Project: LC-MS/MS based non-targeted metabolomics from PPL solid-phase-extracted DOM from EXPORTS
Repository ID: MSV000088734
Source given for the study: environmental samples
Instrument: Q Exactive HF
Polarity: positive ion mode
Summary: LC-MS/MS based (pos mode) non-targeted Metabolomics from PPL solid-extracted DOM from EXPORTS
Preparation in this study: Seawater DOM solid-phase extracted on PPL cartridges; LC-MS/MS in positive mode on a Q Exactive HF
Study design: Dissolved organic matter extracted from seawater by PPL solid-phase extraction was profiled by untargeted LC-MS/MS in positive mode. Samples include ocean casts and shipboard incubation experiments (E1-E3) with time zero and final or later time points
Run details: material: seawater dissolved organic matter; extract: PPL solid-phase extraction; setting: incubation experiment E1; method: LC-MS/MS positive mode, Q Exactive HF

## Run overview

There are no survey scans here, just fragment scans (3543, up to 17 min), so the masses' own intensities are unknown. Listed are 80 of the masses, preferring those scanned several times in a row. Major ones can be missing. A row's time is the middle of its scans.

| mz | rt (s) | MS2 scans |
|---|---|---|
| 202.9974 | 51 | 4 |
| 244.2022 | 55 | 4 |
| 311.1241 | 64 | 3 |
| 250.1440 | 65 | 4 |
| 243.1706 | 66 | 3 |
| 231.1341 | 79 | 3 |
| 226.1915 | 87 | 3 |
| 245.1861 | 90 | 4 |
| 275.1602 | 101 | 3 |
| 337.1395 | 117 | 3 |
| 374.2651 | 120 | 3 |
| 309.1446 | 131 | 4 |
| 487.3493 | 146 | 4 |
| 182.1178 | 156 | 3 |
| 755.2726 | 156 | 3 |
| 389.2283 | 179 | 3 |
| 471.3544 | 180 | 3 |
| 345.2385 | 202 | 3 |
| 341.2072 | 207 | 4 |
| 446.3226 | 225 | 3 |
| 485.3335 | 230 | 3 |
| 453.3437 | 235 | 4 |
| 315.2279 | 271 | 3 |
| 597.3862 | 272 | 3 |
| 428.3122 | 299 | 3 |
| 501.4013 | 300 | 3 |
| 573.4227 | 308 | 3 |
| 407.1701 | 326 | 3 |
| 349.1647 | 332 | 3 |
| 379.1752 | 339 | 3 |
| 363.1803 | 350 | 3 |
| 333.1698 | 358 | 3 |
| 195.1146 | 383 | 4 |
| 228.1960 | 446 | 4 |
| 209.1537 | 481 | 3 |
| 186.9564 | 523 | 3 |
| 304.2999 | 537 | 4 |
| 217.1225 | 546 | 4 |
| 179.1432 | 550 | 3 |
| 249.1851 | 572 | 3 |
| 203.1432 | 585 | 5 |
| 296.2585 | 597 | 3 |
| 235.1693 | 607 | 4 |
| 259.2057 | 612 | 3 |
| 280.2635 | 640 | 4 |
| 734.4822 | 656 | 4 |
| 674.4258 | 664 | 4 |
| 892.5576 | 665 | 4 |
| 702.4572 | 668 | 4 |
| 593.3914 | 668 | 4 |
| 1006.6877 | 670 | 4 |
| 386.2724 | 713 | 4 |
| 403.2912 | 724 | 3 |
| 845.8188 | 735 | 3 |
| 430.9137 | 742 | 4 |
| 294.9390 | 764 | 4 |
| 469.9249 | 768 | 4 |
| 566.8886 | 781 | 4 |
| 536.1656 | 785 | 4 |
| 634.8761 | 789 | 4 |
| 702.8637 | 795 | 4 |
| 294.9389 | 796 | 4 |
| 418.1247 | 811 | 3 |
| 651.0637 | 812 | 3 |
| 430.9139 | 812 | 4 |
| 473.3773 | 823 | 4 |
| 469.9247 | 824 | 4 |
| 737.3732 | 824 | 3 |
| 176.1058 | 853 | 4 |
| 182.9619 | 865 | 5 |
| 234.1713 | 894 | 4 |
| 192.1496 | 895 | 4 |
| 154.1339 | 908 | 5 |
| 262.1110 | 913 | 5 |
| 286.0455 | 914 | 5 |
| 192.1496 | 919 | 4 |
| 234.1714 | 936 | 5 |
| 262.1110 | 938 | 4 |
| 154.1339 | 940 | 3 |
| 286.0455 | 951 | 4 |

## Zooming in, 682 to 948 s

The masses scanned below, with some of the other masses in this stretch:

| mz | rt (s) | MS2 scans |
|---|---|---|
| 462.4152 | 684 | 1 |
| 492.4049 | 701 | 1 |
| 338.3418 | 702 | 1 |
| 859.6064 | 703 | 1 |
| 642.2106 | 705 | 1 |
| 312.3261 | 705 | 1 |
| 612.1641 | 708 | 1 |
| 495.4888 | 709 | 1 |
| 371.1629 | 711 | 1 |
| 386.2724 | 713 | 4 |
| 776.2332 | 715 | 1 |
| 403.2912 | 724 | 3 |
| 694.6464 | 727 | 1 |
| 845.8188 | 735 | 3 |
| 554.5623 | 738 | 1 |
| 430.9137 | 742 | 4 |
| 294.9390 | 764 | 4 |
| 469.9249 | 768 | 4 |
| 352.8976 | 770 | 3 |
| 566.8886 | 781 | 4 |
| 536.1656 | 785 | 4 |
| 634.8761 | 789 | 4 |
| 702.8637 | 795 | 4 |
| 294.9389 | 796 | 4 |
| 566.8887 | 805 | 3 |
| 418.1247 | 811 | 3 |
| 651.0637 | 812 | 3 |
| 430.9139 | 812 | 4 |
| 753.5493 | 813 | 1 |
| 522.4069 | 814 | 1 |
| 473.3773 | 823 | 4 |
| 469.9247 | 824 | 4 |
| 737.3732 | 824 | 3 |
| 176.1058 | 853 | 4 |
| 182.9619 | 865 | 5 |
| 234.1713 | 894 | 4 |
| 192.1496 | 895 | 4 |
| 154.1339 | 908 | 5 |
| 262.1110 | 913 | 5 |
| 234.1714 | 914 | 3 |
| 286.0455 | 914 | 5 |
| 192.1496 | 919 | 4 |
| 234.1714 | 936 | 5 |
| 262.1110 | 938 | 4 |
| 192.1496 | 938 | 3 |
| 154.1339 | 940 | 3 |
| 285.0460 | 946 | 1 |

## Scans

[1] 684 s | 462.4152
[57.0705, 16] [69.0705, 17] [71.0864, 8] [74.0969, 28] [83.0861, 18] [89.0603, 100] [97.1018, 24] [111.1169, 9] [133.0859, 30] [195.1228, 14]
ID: Composition C26H56NO5+; not identified further. Confidence 0.95.
Assigned peaks: 195.1228 = C8H19O5+; 111.1169 = C8H15+; 97.1018 = C7H13+; 83.0861 = C6H11+; 71.0864 = C5H11+; 69.0705 = C5H9+; 57.0705 = C4H9+

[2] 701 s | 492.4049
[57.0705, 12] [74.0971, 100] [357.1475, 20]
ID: Best ion formula, uncertain: C30H54NO4+. A better scan would help confirm this. Confidence 0.72.
Assigned peaks: 57.0705 = C4H9+

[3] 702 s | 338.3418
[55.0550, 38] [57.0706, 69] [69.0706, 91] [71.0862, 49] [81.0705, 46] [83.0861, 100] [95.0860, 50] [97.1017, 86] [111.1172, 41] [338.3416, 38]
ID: Likely formula C22H43NO ([M+H]+, ion C22H44NO+). Confidence 0.94.
Assigned peaks: 338.3416 = precursor; 111.1172 = C8H15+; 97.1017 = C7H13+; 95.0860 = C7H11+; 83.0861 = C6H11+; 81.0705 = C6H9+; 71.0862 = C5H11+; 69.0706 = C5H9+; 57.0706 = C4H9+; 55.0550 = C4H7+

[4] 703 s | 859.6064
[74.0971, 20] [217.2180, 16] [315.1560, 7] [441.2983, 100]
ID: Composition C52H84NaO8+; not identified further. Confidence 0.98.
Assigned peaks: 441.2983 = C26H42NaO4+

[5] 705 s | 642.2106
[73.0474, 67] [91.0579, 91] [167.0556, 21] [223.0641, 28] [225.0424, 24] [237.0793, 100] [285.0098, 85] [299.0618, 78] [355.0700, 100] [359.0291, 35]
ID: Likely siloxane background ion. Confidence 0.95.

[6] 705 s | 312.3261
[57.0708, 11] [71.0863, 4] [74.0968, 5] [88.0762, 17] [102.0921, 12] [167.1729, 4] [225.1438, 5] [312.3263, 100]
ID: [M+H]+ of C20H41NO; a weak lead is Icosanamide, CCCCCCCCCCCCCCCCCCCC(N)=O or something close to it. Confidence 0.52.
Possible structures for C20H41NO [M+H]+ (probability): Icosanamide, CCCCCCCCCCCCCCCCCCCC(N)=O (0.34); something else (0.66)
Assigned peaks: 312.3263 = precursor; 102.0921 = C5H12NO+; 88.0762 = C4H10NO+; 74.0968 = C4H12N+; 71.0863 = C5H11+; 57.0708 = C4H9+

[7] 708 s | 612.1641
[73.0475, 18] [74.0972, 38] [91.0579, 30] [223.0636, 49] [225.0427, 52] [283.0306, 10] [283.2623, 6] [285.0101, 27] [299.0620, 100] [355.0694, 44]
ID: Likely siloxane background ion. Confidence 0.95.

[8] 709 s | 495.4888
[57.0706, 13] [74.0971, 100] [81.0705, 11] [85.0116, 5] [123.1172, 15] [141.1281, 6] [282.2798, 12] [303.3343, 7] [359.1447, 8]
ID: Formula candidates: C31H63N2O2+ 0.75. If right, neutral C31H62N2O2, [M+H]+. Under C31H63N2O2+: peaks explained: 282.2798 C18H36NO+, 141.1281 C9H17O+, 123.1172 C9H15+, 81.0705 C6H9+, 74.0971 C4H12N+, 57.0706 C4H9+.

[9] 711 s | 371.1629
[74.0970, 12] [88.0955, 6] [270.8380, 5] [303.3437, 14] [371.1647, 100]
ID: Likely siloxane background ion. A better scan would help confirm this. Confidence 0.93.

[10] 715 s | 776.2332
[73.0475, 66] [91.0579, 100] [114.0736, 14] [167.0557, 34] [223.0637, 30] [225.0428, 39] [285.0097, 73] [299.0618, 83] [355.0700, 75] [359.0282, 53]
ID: Likely siloxane background ion. Confidence 0.95.

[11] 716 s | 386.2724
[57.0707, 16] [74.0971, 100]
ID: Formula candidates: C21H40NO3S+ 0.52. If right, neutral C21H39NO3S, [M+H]+. Under C21H40NO3S+: peaks explained: 74.0971 C4H12N+, 57.0707 C4H9+.

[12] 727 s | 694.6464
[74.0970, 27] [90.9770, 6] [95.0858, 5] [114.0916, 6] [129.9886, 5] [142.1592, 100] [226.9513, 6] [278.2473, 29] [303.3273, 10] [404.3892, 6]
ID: Formula candidates: C42H84N3O4+ 0.51. If right, neutral C42H83N3O4, [M+H]+. Under C42H84N3O4+: peaks explained: 404.3892 C27H50NO+, 142.1592 C9H20N+, 114.0916 C6H12NO+, 95.0858 C7H11+, 74.0970 C4H12N+.

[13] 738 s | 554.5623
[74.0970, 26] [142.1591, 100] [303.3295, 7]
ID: Low-mass fragments fit 142.1591 C9H20N+, 74.0970 C4H12N+. Formula candidates: C34H72N3O2+ 0.23.

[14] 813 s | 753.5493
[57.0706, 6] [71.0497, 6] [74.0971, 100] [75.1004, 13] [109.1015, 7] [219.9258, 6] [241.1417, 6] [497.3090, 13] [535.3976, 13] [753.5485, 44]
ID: Low-mass fragments fit 109.1015 C8H13+, 74.0971 C4H12N+, 71.0497 C4H7O+.

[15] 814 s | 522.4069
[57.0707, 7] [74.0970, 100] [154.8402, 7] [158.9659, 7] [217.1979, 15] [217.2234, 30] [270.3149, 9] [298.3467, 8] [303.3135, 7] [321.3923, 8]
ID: Low-mass fragments fit 74.0970 C4H12N+.

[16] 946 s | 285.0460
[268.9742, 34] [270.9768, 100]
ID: Likely inorganic or metal-containing ion. Confidence 0.80.

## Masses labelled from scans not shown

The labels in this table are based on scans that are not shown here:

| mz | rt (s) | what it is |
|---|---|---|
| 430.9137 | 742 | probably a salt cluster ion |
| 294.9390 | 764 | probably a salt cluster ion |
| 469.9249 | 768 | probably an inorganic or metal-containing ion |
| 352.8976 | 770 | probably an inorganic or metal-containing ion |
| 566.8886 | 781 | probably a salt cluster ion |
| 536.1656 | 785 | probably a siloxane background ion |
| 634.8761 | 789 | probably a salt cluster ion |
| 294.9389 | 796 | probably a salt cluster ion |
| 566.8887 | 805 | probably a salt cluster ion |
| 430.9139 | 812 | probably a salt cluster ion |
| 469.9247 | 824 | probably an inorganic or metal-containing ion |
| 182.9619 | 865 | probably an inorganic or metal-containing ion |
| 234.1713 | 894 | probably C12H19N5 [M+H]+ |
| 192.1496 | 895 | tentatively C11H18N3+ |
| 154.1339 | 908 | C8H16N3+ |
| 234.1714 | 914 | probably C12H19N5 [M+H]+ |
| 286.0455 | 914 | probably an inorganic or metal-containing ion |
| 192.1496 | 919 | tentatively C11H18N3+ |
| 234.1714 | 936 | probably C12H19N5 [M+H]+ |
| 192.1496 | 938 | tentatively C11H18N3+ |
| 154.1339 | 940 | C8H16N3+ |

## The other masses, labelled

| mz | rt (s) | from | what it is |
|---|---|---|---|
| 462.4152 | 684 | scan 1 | C26H56NO5+ |
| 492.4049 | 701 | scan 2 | tentatively C30H54NO4+ |
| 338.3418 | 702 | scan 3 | probably C22H43NO [M+H]+ |
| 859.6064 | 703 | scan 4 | C52H84NaO8+ |
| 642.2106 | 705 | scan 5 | probably a siloxane background ion |
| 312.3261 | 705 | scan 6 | tentatively Icosanamide or an isomer, C20H41NO [M+H]+ |
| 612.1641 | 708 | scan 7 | probably a siloxane background ion |
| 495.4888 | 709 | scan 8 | unknown |
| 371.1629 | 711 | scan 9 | probably a siloxane background ion |
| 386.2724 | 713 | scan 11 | unknown |
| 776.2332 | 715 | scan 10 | probably a siloxane background ion |
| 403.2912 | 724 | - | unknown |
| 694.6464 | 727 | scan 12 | unknown |
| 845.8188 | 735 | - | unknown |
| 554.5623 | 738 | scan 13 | unknown |
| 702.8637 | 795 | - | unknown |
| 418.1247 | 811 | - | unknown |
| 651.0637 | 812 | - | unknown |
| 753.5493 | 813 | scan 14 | unknown |
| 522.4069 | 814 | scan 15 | unknown |
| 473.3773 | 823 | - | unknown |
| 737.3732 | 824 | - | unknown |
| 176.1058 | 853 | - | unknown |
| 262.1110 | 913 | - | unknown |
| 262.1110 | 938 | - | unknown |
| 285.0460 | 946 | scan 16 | probably an inorganic or metal-containing ion |